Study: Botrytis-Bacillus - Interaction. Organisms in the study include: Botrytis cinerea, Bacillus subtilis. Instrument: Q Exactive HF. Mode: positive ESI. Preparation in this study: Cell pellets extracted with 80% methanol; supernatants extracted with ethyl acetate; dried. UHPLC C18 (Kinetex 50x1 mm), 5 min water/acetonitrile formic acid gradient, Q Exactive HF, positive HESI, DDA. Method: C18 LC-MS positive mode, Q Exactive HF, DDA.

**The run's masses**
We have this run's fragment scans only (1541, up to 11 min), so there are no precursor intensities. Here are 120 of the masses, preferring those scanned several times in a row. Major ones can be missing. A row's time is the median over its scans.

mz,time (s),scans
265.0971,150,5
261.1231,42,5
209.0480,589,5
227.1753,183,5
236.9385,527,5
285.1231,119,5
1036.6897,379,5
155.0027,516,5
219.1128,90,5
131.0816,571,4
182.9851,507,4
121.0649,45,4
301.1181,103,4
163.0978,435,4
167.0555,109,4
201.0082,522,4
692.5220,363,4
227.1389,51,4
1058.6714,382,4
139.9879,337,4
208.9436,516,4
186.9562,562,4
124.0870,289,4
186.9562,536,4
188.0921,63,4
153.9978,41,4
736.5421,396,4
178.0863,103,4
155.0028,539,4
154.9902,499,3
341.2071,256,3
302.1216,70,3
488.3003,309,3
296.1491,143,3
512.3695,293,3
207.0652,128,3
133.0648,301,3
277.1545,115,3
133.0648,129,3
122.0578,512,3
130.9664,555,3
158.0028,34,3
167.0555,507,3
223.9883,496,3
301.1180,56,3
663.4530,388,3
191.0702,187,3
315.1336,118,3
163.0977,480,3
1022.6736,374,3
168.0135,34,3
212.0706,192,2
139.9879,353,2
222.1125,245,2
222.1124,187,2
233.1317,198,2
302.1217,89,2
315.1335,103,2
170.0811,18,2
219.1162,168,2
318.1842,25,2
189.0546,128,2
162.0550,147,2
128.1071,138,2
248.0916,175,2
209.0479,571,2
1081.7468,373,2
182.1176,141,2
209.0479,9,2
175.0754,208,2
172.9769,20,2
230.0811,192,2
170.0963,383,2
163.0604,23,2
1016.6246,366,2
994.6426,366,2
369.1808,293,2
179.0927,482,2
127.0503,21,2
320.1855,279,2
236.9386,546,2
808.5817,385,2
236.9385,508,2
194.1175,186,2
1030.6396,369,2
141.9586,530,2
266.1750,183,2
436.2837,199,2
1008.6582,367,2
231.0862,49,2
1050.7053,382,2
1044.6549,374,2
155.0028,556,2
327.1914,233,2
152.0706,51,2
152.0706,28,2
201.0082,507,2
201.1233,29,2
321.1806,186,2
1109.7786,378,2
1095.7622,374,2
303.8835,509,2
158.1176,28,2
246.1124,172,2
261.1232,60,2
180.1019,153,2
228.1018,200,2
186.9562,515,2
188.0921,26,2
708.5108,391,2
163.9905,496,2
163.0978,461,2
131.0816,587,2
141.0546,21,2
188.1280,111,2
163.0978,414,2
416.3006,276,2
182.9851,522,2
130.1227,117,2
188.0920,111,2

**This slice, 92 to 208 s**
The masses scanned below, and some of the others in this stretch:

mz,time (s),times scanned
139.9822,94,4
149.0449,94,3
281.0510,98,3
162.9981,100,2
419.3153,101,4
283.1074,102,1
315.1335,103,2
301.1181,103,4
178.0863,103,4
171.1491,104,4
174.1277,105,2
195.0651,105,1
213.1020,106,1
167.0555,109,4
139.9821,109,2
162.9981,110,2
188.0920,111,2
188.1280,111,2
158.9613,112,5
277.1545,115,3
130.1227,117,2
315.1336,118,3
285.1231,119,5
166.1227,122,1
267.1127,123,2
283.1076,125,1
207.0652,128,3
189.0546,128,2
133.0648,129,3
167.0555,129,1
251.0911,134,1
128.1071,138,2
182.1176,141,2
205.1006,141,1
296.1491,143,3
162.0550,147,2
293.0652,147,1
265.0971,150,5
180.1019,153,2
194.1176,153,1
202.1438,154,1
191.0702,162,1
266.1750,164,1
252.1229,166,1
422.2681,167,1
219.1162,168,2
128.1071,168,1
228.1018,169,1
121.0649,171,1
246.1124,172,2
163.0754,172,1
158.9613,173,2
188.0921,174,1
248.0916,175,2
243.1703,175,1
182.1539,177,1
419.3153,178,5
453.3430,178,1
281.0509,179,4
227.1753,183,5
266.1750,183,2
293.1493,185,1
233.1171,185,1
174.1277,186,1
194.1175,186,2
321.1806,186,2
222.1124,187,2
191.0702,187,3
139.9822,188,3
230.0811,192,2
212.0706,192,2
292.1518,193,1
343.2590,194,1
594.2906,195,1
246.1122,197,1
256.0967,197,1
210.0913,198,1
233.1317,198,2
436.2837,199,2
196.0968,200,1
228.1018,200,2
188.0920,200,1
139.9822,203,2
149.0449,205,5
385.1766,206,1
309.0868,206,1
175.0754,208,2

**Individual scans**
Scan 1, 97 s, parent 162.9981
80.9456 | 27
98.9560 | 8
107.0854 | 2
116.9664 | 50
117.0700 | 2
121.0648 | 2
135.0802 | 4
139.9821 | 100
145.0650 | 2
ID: Likely inorganic or metal-containing ion.

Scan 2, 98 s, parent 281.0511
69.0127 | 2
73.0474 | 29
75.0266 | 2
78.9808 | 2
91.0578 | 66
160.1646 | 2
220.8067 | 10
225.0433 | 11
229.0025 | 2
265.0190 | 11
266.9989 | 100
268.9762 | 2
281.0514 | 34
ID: Likely siloxane background ion.

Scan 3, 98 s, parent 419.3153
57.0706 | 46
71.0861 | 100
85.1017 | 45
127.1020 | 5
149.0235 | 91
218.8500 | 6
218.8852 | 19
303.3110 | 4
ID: C26H43O4+; most likely C26H42O4 as [M+H]+. No structure assigned. Likely class: Benzene and substituted derivatives.
Assigned peaks: 57.0706 = C4H9+; 71.0861 = C5H11+; 85.1017 = C6H13+; 149.0235 = C8H5O3+

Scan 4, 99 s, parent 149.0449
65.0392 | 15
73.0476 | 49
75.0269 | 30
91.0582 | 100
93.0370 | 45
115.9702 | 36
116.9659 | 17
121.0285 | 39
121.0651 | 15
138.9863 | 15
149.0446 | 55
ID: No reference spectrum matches. No formula scored well.

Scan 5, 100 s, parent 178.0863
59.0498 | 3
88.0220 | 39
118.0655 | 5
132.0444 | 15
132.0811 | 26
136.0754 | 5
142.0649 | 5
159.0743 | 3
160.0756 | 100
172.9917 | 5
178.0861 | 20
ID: C10H12NO2+; most likely C10H11NO2 as [M+H]+. No structure assigned.
Ranked candidates for C10H11NO2 [M+H]+: 3-(2-hydroxyethyl)-1,3-dihydroindol-2-one, O=C1Nc2ccccc2C1CCO, p=0.09; 3-hydroxy-1,3,4,5-tetrahydro-1-benzazepin-2-one, O=C1Nc2ccccc2CCC1O, p=0.08; 3a-Hydroxyfuroindoline, OC12CCOC1Nc1ccccc12, p=0.04; CC1c2ccccc2NC(=O)C1O (in silico), p=0.03; something else, p=0.76
Assigned peaks: 118.0655 = C8H8N+ (C2H4O2 lost); 132.0444 = C8H6NO+ (C2H6O lost); 132.0811 = C9H10N+ (CH2O2 lost); 136.0754 = C8H10NO+ (C2H2O lost); 142.0649 = C10H8N+ (2 H2O lost); 160.0756 = C10H10NO+ (H2O lost); 178.0861 = precursor

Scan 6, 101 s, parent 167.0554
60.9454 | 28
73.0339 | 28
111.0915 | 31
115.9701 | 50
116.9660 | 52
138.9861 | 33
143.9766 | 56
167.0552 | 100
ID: Likely inorganic or metal-containing ion. This scan alone may not settle the call.

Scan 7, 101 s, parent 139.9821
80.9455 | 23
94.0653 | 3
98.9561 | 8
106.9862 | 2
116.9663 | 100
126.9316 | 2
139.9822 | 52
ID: Likely inorganic or metal-containing ion.

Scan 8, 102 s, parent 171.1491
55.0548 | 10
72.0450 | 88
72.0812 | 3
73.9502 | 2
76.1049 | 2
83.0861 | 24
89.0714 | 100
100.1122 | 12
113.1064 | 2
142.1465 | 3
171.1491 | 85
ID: C9H19N2O+; most likely C9H18N2O as [M+H]+. No structure assigned.
Ranked candidates for C9H18N2O [M+H]+: 3-Cyclohexyl-1,1-dimethylurea, CN(C)C(=O)NC1CCCCC1, p=0.28; something else, p=0.72
Assigned peaks: 55.0548 = C4H7+ (C5H12N2O lost); 72.0450 = C3H6NO+ (C6H13N lost); 83.0861 = C6H11+ (C3H8N2O lost); 89.0714 = C3H9N2O+ (C6H10 lost); 100.1122 = C6H14N+ (C3H5NO lost); 171.1491 = precursor

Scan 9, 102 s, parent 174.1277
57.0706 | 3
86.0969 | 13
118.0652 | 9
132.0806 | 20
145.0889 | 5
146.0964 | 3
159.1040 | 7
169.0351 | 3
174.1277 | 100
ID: [M+H]+ of C12H15N; probably 2,2,4-Trimethyl-1,2-dihydroquinoline, CC1=CC(C)(C)Nc2ccccc21 or a near isomer.
Ranked candidates for C12H15N [M+H]+: 2,2,4-Trimethyl-1,2-dihydroquinoline, CC1=CC(C)(C)Nc2ccccc21, p=0.48; something else, p=0.52
Assigned peaks: 57.0706 = C4H9+ (C8H7N lost); 86.0969 = C5H12N+ (C7H4 lost); 118.0652 = C8H8N+ (C4H8 lost); 132.0806 = C9H10N+ (C3H6 lost); 145.0889 = C10H11N+•; 146.0964 = C10H12N+ (C2H4 lost); 159.1040 = C11H13N+•; 174.1277 = precursor

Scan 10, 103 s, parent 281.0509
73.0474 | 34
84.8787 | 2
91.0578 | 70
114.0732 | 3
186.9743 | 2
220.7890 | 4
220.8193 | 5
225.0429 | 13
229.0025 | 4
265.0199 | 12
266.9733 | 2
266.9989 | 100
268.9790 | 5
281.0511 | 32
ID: Likely siloxane background ion.

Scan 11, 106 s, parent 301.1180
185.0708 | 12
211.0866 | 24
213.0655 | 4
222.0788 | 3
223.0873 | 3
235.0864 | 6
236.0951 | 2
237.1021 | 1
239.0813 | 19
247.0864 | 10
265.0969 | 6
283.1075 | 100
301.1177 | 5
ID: [M+H]+ of C16H16N2O4; best candidate, uncertain: 3,4,5-trihydroxy-1-(9H-pyrido[3,4-b]indol-1-yl)pentan-1-one, O=C(CC(O)C(O)CO)c1nccc2c1[nH]c1ccccc12. Likely class: Harmala alkaloids.
Ranked candidates for C16H16N2O4 [M+H]+: 3,4,5-trihydroxy-1-(9H-pyrido[3,4-b]indol-1-yl)pentan-1-one, O=C(CC(O)C(O)CO)c1nccc2c1[nH]c1ccccc12, p=0.64; 3,4,5-trihydroxy-2-(9H-pyrido[3,4-b]indol-1-yl)pentanal, O=CC(c1nccc2c1[nH]c1ccccc12)C(O)C(O)CO, p=0.03; something else, p=0.33
Assigned peaks: 185.0708 = C11H9N2O+ (C5H8O3 lost); 211.0866 = C13H11N2O+ (C3H6O3 lost); 235.0864 = C15H11N2O+; 239.0813 = C14H11N2O2+ (C2H6O2 lost); 247.0864 = C16H11N2O+ (3 H2O lost); 265.0969 = C16H13N2O2+ (2 H2O lost); 283.1075 = C16H15N2O3+ (H2O lost); 301.1177 = precursor

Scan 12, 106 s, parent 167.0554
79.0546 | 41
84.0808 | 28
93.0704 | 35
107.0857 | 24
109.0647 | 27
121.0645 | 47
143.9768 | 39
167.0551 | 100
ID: Likely inorganic or metal-containing ion. This scan alone may not settle the call.

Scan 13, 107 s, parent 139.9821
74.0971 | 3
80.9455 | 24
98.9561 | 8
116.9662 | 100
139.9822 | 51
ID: Likely inorganic or metal-containing ion.

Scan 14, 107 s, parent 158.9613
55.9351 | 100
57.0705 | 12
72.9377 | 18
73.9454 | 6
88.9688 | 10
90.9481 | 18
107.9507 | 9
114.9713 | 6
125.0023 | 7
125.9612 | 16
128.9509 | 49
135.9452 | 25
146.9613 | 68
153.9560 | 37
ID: Likely salt cluster ion.

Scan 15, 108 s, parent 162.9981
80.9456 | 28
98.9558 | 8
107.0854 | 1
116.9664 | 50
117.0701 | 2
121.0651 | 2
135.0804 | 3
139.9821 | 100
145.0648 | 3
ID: Likely inorganic or metal-containing ion.

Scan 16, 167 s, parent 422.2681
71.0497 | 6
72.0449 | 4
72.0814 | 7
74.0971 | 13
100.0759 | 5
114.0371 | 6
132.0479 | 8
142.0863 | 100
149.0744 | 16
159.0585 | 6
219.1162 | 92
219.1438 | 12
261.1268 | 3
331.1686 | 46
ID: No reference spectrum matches. Ranked ion formulas (unconfirmed): C19H40N3O5S+, score 0.34. Fragments with one fitting formula: 142.0863 C7H12NO2+, 74.0971 C4H12N+, 72.0814 C4H10N+, 71.0497 C4H7O+.

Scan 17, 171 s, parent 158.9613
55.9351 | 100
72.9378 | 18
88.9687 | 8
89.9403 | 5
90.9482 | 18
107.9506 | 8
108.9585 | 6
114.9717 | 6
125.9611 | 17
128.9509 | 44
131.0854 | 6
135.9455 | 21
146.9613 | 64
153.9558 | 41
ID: Likely salt cluster ion.

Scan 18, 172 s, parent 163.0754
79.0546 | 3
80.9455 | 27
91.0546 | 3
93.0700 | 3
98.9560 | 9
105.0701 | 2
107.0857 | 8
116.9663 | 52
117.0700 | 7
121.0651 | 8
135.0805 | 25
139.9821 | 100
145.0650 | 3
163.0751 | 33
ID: The ion is C10H11O2+. This scan alone may not settle the call. Some main peaks are unassigned, so the spectrum may be mixed.

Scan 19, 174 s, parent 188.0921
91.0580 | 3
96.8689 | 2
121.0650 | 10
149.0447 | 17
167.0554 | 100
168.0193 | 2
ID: Likely siloxane background ion.

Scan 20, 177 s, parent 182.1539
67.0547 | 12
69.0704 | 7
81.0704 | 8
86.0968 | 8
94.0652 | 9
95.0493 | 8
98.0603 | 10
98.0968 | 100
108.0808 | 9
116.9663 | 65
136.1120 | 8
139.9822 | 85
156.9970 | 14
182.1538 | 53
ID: The ion is C11H20NO+. May be an in-source fragment.

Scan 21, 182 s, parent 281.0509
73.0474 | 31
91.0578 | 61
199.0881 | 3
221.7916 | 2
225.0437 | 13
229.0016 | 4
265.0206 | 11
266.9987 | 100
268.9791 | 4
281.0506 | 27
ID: Likely siloxane background ion.

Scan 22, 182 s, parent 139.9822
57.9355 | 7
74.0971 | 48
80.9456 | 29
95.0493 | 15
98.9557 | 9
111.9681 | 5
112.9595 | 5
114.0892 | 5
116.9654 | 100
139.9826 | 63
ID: Likely inorganic or metal-containing ion.

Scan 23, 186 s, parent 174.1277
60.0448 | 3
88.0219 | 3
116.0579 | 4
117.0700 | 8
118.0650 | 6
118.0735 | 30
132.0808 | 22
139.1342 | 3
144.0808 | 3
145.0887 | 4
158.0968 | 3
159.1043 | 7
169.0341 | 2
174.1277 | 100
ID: C12H16N+; most likely C12H15N as [M+H]+. No structure assigned.
Ranked candidates for C12H15N [M+H]+: 2,2,4-Trimethyl-1,2-dihydroquinoline, CC1=CC(C)(C)Nc2ccccc21, p=0.21; 3-butyl-1H-indole, CCCCc1c[nH]c2ccccc12, p=0.04; 3-(2-methylpropyl)-1H-indole, CC(C)Cc1c[nH]c2ccccc12, p=0.03; something else, p=0.72
Assigned peaks: 117.0700 = C9H9+ (C3H7N lost); 118.0650 = C8H8N+ (C4H8 lost); 132.0808 = C9H10N+ (C3H6 lost); 144.0808 = C10H10N+ (C2H6 lost); 145.0887 = C10H11N+•; 158.0968 = C11H12N+ (CH4 lost); 159.1043 = C11H13N+•; 174.1277 = precursor

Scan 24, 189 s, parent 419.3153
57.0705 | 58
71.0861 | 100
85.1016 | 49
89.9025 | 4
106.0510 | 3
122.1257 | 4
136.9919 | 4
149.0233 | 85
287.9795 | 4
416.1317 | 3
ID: C26H43O4+; most likely C26H42O4 as [M+H]+. No structure assigned. Likely class: Benzene and substituted derivatives.
Assigned peaks: 57.0705 = C4H9+; 71.0861 = C5H11+; 85.1016 = C6H13+; 149.0233 = C8H5O3+

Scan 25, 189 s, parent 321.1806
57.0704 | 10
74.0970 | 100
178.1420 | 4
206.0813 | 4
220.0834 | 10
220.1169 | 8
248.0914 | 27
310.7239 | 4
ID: C17H25N2O4+; most likely C17H24N2O4 as [M+H]+. No structure assigned.
Assigned peaks: 57.0704 = C4H9+; 74.0970 = C4H12N+; 248.0914 = C13H14NO4+ (C4H11N lost)

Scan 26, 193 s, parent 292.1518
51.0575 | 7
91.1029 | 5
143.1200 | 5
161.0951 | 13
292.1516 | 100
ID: The ion is C14H23NNaO4+. This ion alone may not settle the call.

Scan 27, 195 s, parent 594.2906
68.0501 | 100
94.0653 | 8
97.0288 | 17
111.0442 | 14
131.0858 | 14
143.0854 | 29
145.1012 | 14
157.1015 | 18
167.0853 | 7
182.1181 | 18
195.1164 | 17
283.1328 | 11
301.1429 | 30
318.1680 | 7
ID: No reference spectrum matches. Ranked ion formulas (unconfirmed): C30H44NO11+, score 0.76. Under C30H44NO11+: assigned ions: 301.1429 C18H21O4+, 283.1328 C18H19O3+, 195.1164 C15H15+, 182.1181 C10H16NO2+, 167.0853 C13H11+, 157.1015 C12H13+, 145.1012 C11H13+, 143.0854 C11H11+, 131.0858 C10H11+, 111.0442 C6H7O2+, 97.0288 C5H5O2+.

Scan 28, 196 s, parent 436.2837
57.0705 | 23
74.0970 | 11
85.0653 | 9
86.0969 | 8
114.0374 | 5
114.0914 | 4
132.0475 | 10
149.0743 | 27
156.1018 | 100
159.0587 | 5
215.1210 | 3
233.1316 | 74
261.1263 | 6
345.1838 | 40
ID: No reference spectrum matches. No formula scored well. Fragments with one fitting formula: 86.0969 C5H12N+, 85.0653 C5H9O+, 74.0970 C4H12N+, 57.0705 C4H9+.

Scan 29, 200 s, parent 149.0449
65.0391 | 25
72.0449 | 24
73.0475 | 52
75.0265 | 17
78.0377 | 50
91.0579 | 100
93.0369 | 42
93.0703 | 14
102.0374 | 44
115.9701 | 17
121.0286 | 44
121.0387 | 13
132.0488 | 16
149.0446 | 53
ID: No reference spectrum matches. No formula scored well. Fragments with one fitting formula: 72.0449 C3H6NO+.

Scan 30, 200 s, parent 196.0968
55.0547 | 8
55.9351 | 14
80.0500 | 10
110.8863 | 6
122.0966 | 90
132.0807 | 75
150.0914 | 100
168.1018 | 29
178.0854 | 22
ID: [M+H]+ of C10H13NO3; best candidate, uncertain: 2-(2-formylpyrrol-1-yl)-3-methylbutanoic acid, CC(C)C(C(=O)O)n1cccc1C=O.
Ranked candidates for C10H13NO3 [M+H]+: 2-(2-formylpyrrol-1-yl)-3-methylbutanoic acid, CC(C)C(C(=O)O)n1cccc1C=O, p=0.56; 5-formyl-4-(2-methylpropyl)-1H-pyrrole-3-carboxylic acid, CC(C)Cc1c(C(=O)O)c[nH]c1C=O, p=0.04; 3-tert-butyl-4-formyl-1H-pyrrole-2-carboxylic acid, CC(C)(C)c1c(C=O)c[nH]c1C(=O)O, p=0.03; something else, p=0.37
Assigned peaks: 55.0547 = C4H7+ (C6H7NO3 lost); 80.0500 = C5H6N+ (C5H8O3 lost); 122.0966 = C8H12N+ (C2H2O3 lost); 132.0807 = C9H10N+ (CH2O2 + H2O lost); 150.0914 = C9H12NO+ (CH2O2 lost); 168.1018 = C9H14NO2+ (CO lost)

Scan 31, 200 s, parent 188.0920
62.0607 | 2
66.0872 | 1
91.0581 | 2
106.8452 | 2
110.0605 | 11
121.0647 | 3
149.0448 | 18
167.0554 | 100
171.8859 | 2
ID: Likely siloxane background ion.

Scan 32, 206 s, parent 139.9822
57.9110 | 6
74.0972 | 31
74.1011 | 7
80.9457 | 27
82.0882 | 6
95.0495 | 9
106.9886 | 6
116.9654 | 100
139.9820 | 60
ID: Likely inorganic or metal-containing ion.

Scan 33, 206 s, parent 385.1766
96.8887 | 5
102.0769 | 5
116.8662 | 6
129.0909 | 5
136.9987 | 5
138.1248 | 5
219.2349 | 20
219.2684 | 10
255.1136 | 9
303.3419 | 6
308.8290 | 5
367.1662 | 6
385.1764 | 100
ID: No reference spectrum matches. No formula scored well. Precursor loses H2O to 367.1662. Fragments with one fitting formula: 129.0909 C7H13O2+.

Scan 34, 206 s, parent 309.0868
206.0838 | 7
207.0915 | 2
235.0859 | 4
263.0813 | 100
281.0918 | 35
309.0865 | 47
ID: [M+H]+ of C17H12N2O4, probably Flazin, O=C(O)c1cc2c([nH]c3ccccc32)c(-c2ccc(CO)o2)n1.
Ranked candidates for C17H12N2O4 [M+H]+: Flazin, O=C(O)c1cc2c([nH]c3ccccc32)c(-c2ccc(CO)o2)n1, p=0.76; something else, p=0.24
Assigned peaks: 263.0813 = C16H11N2O2+ (CH2O2 lost); 281.0918 = C16H13N2O3+ (CO lost); 309.0865 = precursor

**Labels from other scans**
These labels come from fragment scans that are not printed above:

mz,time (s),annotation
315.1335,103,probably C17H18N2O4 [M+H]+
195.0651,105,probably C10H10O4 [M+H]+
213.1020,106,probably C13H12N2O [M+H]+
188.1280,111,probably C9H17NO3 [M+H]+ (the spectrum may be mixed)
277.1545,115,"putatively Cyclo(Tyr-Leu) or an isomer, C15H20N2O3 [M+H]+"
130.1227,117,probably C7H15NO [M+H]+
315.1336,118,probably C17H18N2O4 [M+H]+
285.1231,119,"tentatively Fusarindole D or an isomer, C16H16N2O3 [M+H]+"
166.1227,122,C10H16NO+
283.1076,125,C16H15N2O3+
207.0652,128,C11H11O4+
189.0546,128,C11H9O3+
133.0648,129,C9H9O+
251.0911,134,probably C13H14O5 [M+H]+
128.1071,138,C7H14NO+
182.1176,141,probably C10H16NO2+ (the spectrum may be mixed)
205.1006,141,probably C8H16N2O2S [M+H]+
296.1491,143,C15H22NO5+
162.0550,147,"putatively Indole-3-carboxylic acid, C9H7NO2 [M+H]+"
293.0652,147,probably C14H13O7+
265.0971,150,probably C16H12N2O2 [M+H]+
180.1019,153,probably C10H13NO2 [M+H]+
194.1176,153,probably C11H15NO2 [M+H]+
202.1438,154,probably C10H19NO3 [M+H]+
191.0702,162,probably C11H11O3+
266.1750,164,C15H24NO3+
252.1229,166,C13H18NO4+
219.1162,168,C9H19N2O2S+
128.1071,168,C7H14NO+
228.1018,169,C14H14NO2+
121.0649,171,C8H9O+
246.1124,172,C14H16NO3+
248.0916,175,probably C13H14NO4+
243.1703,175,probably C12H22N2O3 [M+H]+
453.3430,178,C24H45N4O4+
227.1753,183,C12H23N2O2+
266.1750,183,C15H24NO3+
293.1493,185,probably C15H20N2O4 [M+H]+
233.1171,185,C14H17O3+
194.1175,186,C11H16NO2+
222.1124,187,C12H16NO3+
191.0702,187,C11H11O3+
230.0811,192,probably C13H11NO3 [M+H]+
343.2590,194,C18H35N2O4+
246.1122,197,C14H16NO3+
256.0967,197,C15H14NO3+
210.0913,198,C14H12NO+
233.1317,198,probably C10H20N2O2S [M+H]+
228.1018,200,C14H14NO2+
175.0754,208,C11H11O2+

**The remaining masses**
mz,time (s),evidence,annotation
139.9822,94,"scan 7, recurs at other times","probably an inorganic or metal-containing ion (perhaps background, or a peak's tail)"
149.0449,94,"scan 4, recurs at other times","unknown (perhaps background, or a peak's tail)"
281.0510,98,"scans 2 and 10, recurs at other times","probably a siloxane background ion (perhaps background, or a peak's tail)"
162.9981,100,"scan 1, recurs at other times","probably an inorganic or metal-containing ion (perhaps background, or a peak's tail)"
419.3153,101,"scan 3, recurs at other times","probably C26H42O4 [M+H]+ (perhaps background, or a peak's tail)"
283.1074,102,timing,probably [M+H-H2O]+ of the molecule that gives 301.1181 (C16H16N2O4)
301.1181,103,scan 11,"tentatively 3,4,5-trihydroxy-1-(9H-pyrido[3,4-b]indol-1-yl)pentan-1-one, C16H16N2O4 [M+H]+"
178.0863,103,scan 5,probably C10H11NO2 [M+H]+
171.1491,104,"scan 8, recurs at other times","probably C9H18N2O [M+H]+ (perhaps background, or a peak's tail)"
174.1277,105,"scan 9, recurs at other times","likely 2,2,4-Trimethyl-1,2-dihydroquinoline or an isomer, C12H15N [M+H]+, usually a lab contaminant (perhaps background, or a peak's tail)"
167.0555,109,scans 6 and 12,probably an inorganic or metal-containing ion
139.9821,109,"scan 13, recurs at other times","probably an inorganic or metal-containing ion (perhaps background, or a peak's tail)"
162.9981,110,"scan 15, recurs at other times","probably an inorganic or metal-containing ion (perhaps background, or a peak's tail)"
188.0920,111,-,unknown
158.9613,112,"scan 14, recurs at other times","probably a salt cluster ion (perhaps background, or a peak's tail)"
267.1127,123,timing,probably [M+H-H2O]+ of the molecule that gives 285.1231 (tentatively Fusarindole D or an isomer)
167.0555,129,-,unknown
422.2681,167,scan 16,unknown
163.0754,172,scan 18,probably C10H11O2+ (the spectrum may be mixed)
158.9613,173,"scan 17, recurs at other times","probably a salt cluster ion (perhaps background, or a peak's tail)"
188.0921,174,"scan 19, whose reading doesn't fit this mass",unknown
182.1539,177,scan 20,probably C11H20NO+
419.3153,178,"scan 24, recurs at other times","probably C26H42O4 [M+H]+ (perhaps background, or a peak's tail)"
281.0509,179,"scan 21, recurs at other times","probably a siloxane background ion (perhaps background, or a peak's tail)"
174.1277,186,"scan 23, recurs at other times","probably C12H15N [M+H]+ (perhaps background, or a peak's tail)"
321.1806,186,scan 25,probably C17H24N2O4 [M+H]+
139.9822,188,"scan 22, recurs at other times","probably an inorganic or metal-containing ion (perhaps background, or a peak's tail)"
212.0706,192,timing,probably [M+H-H2O]+ of the molecule that gives 230.0811 (C13H11NO3)
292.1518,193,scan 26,probably C14H23NNaO4+
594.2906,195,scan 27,unknown
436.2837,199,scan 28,unknown
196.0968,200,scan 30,"tentatively 2-(2-formylpyrrol-1-yl)-3-methylbutanoic acid, C10H13NO3 [M+H]+"
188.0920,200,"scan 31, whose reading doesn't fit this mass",unknown
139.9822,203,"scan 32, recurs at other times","probably an inorganic or metal-containing ion (perhaps background, or a peak's tail)"
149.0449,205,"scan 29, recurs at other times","unknown (perhaps background, or a peak's tail)"
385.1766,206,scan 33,unknown
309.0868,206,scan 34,"likely Flazin, C17H12N2O4 [M+H]+"

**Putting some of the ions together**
- At 103 s, 2 masses probably come from one molecule, tentatively 3,4,5-trihydroxy-1-(9H-pyrido[3,4-b]indol-1-yl)pentan-1-one (C16H16N2O4): 301.1181 [M+H]+ and 283.1074 [M+H-H2O]+.
- At 119 s, 2 masses probably come from one molecule, tentatively Fusarindole D or an isomer (C16H16N2O3): 285.1231 [M+H]+ and 267.1127 [M+H-H2O]+.
- At 192 s, 2 masses probably come from one molecule, C13H11NO3: 230.0811 [M+H]+ and 212.0706 [M+H-H2O]+.